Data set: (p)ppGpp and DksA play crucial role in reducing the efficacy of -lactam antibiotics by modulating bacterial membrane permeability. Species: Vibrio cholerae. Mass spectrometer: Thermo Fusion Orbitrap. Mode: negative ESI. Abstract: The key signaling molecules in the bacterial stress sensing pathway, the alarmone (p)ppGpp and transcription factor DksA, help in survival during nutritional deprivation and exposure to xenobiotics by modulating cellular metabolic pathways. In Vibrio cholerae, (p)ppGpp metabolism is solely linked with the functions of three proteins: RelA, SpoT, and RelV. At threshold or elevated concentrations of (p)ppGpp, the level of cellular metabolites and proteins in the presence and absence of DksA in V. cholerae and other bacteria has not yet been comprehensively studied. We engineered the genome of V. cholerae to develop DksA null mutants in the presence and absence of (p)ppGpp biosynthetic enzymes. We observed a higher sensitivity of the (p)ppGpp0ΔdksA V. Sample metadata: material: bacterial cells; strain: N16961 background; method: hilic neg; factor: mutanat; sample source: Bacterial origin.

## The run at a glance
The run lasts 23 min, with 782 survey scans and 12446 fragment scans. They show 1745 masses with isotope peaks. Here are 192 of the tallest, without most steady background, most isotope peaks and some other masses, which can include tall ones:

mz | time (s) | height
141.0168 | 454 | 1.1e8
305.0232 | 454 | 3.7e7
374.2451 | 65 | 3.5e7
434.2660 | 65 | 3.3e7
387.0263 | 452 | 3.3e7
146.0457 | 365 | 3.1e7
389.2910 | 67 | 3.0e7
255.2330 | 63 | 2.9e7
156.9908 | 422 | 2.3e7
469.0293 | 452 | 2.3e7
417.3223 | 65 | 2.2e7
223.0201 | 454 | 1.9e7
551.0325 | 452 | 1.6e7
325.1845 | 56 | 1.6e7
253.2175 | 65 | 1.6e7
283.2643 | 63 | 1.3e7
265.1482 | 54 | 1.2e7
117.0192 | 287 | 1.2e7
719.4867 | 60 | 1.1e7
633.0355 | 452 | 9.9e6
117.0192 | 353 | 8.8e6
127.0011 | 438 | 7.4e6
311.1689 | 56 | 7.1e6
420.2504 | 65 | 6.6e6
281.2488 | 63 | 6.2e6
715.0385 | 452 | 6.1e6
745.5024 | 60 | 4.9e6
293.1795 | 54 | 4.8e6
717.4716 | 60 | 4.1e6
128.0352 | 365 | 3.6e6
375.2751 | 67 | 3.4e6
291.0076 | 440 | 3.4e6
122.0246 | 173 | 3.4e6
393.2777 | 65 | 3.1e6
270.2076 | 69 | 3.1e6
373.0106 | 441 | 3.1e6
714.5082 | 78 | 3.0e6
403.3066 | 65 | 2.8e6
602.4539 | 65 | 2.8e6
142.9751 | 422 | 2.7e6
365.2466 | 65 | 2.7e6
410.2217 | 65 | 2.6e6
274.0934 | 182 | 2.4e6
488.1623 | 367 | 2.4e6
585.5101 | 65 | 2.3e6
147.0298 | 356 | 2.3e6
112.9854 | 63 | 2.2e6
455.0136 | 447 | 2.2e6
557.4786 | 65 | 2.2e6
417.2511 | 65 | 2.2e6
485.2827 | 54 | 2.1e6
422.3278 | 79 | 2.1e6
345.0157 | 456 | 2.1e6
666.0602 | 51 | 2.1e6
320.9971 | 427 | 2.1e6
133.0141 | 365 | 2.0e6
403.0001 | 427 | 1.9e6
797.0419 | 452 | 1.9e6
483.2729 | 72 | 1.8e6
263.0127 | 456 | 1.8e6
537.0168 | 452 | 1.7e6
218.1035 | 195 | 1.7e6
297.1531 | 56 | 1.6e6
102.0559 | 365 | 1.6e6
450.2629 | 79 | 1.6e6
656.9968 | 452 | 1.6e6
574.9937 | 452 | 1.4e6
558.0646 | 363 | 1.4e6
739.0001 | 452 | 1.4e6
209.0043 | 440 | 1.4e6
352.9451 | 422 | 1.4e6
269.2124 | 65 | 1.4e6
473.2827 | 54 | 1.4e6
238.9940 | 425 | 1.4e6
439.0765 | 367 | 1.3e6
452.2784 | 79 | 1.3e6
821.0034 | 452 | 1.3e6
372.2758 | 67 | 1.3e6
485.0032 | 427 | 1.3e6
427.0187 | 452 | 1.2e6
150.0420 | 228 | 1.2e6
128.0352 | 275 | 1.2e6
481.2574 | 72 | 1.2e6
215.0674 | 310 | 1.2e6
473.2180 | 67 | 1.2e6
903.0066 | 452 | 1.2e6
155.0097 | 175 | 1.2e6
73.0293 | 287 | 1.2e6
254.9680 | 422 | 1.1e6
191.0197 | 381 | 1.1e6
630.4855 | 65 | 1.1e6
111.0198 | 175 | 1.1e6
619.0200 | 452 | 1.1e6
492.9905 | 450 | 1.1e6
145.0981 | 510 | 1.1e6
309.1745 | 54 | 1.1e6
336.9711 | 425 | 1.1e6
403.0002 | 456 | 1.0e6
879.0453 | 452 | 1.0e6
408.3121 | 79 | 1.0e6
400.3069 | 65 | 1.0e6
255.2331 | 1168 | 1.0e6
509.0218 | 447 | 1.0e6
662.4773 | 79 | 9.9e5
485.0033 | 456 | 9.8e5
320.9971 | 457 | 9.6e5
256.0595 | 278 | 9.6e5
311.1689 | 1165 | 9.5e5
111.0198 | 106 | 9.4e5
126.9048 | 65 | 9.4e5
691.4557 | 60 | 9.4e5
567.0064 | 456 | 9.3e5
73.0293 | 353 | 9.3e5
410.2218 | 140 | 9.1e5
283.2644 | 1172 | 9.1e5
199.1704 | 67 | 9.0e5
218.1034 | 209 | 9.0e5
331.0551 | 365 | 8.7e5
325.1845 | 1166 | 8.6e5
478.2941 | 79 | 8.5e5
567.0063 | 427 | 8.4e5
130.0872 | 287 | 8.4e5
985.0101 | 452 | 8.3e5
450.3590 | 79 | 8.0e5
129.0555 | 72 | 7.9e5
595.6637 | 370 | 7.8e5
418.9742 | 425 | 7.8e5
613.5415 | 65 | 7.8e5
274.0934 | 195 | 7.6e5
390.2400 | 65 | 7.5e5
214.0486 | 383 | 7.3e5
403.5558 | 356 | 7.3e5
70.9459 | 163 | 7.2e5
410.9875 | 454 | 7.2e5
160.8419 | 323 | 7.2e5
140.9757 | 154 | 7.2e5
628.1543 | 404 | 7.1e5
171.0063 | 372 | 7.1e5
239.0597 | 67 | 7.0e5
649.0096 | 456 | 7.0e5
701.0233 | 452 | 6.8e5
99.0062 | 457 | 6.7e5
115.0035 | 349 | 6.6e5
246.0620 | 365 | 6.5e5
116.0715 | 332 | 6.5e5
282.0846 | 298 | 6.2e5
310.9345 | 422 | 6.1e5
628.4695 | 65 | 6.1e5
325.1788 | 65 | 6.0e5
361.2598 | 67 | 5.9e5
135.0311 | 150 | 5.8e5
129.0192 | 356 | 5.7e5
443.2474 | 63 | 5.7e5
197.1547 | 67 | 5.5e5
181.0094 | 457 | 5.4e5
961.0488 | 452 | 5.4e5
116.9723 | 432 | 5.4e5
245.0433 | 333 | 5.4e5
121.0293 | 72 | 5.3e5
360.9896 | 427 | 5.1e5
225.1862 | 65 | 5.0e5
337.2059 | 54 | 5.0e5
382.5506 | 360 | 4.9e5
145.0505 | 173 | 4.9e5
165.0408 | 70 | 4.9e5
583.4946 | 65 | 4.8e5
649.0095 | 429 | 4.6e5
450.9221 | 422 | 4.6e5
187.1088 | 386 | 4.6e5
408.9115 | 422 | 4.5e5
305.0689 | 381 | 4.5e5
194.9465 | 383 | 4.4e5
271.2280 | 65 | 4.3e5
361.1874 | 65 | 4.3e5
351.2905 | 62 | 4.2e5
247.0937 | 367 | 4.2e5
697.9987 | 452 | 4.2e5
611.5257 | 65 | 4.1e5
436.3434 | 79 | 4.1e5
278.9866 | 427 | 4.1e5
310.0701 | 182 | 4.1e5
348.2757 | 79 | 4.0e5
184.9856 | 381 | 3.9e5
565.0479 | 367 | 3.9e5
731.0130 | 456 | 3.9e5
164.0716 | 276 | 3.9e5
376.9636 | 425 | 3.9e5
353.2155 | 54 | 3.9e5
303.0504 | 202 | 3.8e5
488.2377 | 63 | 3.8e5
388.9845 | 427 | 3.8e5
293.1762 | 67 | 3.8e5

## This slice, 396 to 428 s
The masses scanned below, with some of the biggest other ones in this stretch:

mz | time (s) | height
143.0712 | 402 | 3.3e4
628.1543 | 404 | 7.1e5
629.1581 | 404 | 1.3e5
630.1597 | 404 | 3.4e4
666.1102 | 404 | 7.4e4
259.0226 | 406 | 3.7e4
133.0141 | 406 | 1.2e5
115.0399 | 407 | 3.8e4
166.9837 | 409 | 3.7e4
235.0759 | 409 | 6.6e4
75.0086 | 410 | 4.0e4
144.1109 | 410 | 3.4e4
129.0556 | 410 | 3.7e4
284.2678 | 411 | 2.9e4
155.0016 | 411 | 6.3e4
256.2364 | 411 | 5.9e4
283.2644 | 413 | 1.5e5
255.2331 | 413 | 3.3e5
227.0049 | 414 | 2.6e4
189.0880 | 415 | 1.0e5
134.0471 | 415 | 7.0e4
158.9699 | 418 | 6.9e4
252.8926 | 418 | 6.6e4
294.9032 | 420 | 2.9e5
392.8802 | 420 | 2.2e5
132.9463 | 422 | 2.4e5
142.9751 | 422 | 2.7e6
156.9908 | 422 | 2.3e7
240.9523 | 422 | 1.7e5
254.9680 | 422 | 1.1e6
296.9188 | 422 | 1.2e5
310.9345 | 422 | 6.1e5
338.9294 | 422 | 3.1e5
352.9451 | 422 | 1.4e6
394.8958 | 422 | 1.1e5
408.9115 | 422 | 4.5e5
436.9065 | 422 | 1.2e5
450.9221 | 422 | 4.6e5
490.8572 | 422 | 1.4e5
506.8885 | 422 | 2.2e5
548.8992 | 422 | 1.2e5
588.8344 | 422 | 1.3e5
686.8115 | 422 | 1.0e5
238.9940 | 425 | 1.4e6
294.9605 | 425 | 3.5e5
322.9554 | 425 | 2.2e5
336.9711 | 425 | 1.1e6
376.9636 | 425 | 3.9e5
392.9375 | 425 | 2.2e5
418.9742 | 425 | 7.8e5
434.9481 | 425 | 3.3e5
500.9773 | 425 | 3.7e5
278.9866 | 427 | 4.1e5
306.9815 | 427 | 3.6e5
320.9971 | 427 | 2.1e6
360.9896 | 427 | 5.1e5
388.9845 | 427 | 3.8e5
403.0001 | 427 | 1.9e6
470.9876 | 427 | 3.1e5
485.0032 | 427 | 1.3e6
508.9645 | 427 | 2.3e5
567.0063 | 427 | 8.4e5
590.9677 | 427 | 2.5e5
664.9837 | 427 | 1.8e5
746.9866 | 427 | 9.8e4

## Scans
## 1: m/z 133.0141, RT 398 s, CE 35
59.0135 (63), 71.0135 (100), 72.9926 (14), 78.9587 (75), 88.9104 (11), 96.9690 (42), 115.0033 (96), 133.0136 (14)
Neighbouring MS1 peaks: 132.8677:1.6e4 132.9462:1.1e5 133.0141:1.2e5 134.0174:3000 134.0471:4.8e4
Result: Ion formula C4H5O5-; adduct and structure open. Estimated probability 1.00.
Peak formulas, by exact mass:
59.0135 = C2H3O2-
71.0135 = C3H3O2-
72.9926 = C2HO3-
115.0033 = C4H3O4-
133.0136 = precursor

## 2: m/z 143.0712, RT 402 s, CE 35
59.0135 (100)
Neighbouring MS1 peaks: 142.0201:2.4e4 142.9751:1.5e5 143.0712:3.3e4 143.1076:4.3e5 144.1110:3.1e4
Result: Ion C7H11O3-, likely [M-H]- of C7H12O3; structure open. Estimated probability 0.70. The spectrum may be mixed.
Peak formulas, by exact mass:
59.0135 = C2H3O2-

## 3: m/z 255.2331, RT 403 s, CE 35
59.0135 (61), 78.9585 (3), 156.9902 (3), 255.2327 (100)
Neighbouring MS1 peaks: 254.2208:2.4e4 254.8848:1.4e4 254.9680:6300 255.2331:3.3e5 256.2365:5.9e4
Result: Ion C16H31O2-, likely [M-H]- of C16H32O2; structure open. Estimated probability 0.96.
Peak formulas, by exact mass:
59.0135 = C2H3O2-
255.2327 = precursor
Structure candidates for C16H32O2 [M-H]-, most likely first:
0.45 Palmitic acid, CCCCCCCCCCCCCCCC(=O)O
0.05 Tetradecyl acetate, CCCCCCCCCCCCCCOC(C)=O
0.04 3,13-dimethyltetradecanoic acid, CC(C)CCCCCCCCCC(C)CC(=O)O
0.46 other

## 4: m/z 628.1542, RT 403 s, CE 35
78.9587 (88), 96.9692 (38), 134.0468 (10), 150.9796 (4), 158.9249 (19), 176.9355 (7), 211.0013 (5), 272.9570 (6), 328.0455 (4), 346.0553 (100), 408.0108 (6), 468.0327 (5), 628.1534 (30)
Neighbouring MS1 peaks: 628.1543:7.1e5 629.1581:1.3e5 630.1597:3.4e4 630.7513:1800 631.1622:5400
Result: Ion C19H32N7O13P2-, likely [M-H]- of C19H33N7O13P2; structure open. Estimated probability 0.97.
Peak formulas, by exact mass:
78.9587 = O3P-
96.9692 = H2O4P-
134.0468 = C5H4N5-
150.9796 = C3H4O5P-
628.1534 = precursor

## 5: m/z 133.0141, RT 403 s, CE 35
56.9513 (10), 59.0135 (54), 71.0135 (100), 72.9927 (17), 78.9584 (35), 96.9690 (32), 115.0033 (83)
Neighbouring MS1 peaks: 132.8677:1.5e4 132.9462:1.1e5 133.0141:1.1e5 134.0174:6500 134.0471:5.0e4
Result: Ion formula C4H5O5-; adduct and structure open. Estimated probability 1.00.
Peak formulas, by exact mass:
59.0135 = C2H3O2-
71.0135 = C3H3O2-
72.9927 = C2HO3-
115.0033 = C4H3O4-

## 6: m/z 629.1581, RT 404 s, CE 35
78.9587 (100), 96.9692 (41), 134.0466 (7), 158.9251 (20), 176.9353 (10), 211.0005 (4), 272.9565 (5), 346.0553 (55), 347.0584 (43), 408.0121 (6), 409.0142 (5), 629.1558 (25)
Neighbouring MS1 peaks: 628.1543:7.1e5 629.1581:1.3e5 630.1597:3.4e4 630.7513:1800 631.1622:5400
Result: Ion C19H32N7O13P2-, likely [M-H]- of C19H33N7O13P2; structure open. The selected precursor is its M+1 isotope peak. Estimated probability 0.90.

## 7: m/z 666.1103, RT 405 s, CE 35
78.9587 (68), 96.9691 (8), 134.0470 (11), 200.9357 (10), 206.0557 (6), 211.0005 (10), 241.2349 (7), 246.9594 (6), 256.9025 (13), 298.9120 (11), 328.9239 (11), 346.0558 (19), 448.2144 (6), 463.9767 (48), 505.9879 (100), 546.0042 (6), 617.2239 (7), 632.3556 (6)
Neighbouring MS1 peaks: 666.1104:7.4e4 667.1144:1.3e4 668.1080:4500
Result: Reads as inorganic or metal-containing ion. Estimated probability 0.80.

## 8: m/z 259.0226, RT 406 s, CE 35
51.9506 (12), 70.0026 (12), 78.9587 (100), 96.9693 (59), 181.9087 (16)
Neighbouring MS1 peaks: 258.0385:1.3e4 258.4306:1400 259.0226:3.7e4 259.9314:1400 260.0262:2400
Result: Ion C6H12O9P-, likely [M-H]- of C6H13O9P; structure open. Estimated probability 0.98.
Peak formulas, by exact mass:
78.9587 = O3P-
96.9693 = H2O4P-

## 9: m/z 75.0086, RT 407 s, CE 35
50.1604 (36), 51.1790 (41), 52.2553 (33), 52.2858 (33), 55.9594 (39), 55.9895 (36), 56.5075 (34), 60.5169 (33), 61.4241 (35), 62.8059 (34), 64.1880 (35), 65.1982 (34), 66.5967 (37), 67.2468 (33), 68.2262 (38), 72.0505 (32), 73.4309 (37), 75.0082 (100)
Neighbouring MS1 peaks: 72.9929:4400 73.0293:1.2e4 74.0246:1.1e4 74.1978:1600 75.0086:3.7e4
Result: Ion formula C2H3O3-; adduct and structure open. Possibly formed in the source. Some main peaks are unassigned, so the spectrum may be mixed.

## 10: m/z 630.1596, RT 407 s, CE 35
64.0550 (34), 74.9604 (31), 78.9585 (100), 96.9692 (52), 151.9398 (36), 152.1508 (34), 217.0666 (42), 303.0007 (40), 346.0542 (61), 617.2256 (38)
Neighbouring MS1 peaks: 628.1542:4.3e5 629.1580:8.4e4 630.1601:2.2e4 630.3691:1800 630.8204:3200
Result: Ion formula probably C19H32N7O13P2-. The selected precursor is its M+2 isotope peak. Estimated probability 0.64.

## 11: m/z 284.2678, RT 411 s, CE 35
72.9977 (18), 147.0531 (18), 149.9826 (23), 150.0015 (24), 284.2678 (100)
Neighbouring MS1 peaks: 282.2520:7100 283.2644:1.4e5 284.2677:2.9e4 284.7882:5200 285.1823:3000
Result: Ion formula probably C18H35O2-. The selected precursor is its M+1 isotope peak.

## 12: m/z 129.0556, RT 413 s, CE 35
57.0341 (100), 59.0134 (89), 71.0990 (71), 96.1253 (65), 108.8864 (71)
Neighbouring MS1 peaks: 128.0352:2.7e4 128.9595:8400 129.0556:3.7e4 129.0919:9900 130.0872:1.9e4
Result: Ion formula probably C6H9O3-. Some main peaks are unassigned, so the spectrum may be mixed.

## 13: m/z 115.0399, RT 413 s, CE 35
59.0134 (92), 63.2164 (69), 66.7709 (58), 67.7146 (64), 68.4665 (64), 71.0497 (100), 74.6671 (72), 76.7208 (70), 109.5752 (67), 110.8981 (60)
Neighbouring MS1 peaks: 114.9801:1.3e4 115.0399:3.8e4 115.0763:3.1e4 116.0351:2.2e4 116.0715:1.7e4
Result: Ion formula probably C5H7O3-. Some main peaks are unassigned, so the spectrum may be mixed. The spectrum may be mixed.

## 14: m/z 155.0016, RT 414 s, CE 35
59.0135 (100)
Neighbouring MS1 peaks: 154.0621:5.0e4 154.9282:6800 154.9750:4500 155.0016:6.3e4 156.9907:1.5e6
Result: Ion formula probably C3H7O5S-. The call may need more than this one scan. Estimated probability 0.71.
Peak formulas, by exact mass:
59.0135 = C2H3O2-
Structure candidates for C3H8O5S [M-H]-, most likely first:
0.39 LLQ, O=S(=O)(O)CC(O)CO
0.61 other

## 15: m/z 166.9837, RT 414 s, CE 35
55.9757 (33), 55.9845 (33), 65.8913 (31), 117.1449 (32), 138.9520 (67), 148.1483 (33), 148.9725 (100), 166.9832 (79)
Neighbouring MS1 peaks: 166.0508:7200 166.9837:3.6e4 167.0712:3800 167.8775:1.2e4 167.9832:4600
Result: Reads as inorganic or metal-containing ion. Estimated probability 0.65.

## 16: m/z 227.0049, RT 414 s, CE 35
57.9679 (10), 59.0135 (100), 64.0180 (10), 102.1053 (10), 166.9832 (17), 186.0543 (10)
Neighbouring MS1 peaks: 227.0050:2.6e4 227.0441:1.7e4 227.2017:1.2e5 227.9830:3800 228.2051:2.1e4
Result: Tentative formulas, best first: C6H11O5S2- 0.18. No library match. The spectrum may be mixed.

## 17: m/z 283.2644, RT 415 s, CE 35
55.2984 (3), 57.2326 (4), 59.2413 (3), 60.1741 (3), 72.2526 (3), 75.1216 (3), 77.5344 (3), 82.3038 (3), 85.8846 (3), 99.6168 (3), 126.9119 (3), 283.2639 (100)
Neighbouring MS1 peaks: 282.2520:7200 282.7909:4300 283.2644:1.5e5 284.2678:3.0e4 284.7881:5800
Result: Ion formula C18H35O2-; adduct and structure open. A better scan would help confirm this.

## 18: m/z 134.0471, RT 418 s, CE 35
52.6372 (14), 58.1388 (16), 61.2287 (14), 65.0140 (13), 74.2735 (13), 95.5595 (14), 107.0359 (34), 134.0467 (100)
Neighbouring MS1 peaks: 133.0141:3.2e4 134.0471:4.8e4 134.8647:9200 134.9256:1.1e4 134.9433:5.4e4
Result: Ion formula C5H4N5-; adduct and structure open.

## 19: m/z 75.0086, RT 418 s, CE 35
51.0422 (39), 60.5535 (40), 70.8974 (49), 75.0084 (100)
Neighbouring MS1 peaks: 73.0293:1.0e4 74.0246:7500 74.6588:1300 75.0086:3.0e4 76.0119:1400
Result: Ion formula C2H3O3-; adduct and structure open. Possibly formed in the source. Some main peaks are unassigned, so the spectrum may be mixed.

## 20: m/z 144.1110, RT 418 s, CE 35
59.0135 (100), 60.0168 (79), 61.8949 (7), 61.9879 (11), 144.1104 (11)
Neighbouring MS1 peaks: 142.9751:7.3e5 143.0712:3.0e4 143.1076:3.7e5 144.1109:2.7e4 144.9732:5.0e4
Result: Ion formula C8H15O2-; adduct and structure open. The selected precursor is its M+1 isotope peak. Estimated probability 0.96. The spectrum may be mixed.

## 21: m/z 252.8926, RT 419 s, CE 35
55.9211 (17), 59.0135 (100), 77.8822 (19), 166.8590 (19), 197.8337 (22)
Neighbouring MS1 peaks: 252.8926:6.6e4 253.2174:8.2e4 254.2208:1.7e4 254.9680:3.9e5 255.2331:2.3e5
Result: Reads as inorganic or metal-containing ion. Estimated probability 0.65. The spectrum may be mixed.

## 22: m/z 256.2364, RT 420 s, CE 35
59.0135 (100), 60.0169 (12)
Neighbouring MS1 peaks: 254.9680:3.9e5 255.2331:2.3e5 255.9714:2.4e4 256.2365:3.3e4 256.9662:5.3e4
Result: Ion C16H31O2-, likely [M-H]- of C16H32O2; structure open. Estimated probability 0.88. Class: Fatty Acyls. The selected precursor is its M+1 isotope peak. The spectrum may be mixed.

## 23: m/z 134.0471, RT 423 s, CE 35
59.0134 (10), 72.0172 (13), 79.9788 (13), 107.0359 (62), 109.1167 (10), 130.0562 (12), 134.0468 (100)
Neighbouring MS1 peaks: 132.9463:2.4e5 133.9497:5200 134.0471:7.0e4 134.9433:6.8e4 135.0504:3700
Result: Ion formula probably C5H4N5-. Estimated probability 0.74.
Peak formulas, by exact mass:
107.0359 = C4H3N4-
134.0468 = precursor

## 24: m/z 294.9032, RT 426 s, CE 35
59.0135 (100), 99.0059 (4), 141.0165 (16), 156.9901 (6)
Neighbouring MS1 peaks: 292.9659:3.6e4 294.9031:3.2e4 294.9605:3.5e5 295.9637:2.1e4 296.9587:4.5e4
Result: Likely salt cluster ion: C4H6O8ClK2-. Estimated probability 0.97. The spectrum may be mixed.

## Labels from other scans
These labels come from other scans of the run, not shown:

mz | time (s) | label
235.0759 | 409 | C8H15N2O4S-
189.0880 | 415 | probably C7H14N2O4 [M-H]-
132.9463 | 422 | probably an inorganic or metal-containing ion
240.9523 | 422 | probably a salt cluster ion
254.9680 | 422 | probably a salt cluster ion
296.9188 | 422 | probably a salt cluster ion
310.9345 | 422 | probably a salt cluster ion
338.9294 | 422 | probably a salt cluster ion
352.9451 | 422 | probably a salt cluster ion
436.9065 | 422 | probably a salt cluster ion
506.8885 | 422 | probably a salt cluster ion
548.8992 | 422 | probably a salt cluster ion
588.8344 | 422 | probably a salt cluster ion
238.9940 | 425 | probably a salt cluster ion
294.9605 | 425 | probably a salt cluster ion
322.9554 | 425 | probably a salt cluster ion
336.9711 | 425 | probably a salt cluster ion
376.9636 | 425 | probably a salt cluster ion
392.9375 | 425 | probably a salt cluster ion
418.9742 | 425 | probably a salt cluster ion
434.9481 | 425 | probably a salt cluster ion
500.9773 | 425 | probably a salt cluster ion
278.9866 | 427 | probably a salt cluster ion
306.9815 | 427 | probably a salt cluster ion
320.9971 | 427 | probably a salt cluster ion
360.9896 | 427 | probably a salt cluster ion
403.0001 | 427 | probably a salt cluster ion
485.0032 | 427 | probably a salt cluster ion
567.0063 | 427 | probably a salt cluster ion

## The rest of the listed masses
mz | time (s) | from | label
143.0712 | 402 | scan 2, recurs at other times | probably C7H12O3 [M-H]- (the spectrum may be mixed) (perhaps background, or a peak's tail)
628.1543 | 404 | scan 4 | probably C19H33N7O13P2 [M-H]-
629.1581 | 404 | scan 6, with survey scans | probably an isotope peak of 628.1543
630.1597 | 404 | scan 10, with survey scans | probably an isotope peak of 628.1543
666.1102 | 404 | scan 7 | probably an inorganic or metal-containing ion
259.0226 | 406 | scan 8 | probably C6H13O9P [M-H]-
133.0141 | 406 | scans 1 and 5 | C4H5O5-
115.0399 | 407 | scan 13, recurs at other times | tentatively C5H7O3- (the spectrum may be mixed) (perhaps background, or a peak's tail)
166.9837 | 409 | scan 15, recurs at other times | probably an inorganic or metal-containing ion (perhaps background, or a peak's tail)
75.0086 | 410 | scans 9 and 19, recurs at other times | probably C2H3O3- (the spectrum may be mixed) (perhaps background, or a peak's tail)
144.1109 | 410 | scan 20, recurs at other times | perhaps an isotope peak of C8H15O2- (perhaps background, or a peak's tail)
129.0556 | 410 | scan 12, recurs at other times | tentatively C6H9O3- (the spectrum may be mixed) (perhaps background, or a peak's tail)
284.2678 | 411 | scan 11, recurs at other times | perhaps an isotope peak of C18H35O2- (perhaps background, or a peak's tail)
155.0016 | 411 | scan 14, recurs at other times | tentatively C3H7O5S- (perhaps background, or a peak's tail)
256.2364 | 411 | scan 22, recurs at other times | perhaps an isotope peak of C16H31O2- (perhaps background, or a peak's tail)
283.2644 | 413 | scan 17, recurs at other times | probably C18H35O2- (perhaps background, or a peak's tail)
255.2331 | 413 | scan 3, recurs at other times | probably C16H32O2 [M-H]- (perhaps background, or a peak's tail)
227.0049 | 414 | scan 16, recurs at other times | unknown (perhaps background, or a peak's tail)
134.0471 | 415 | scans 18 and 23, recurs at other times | probably C5H4N5- (perhaps background, or a peak's tail)
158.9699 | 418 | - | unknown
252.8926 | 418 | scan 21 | probably an inorganic or metal-containing ion
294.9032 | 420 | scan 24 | probably a salt cluster ion
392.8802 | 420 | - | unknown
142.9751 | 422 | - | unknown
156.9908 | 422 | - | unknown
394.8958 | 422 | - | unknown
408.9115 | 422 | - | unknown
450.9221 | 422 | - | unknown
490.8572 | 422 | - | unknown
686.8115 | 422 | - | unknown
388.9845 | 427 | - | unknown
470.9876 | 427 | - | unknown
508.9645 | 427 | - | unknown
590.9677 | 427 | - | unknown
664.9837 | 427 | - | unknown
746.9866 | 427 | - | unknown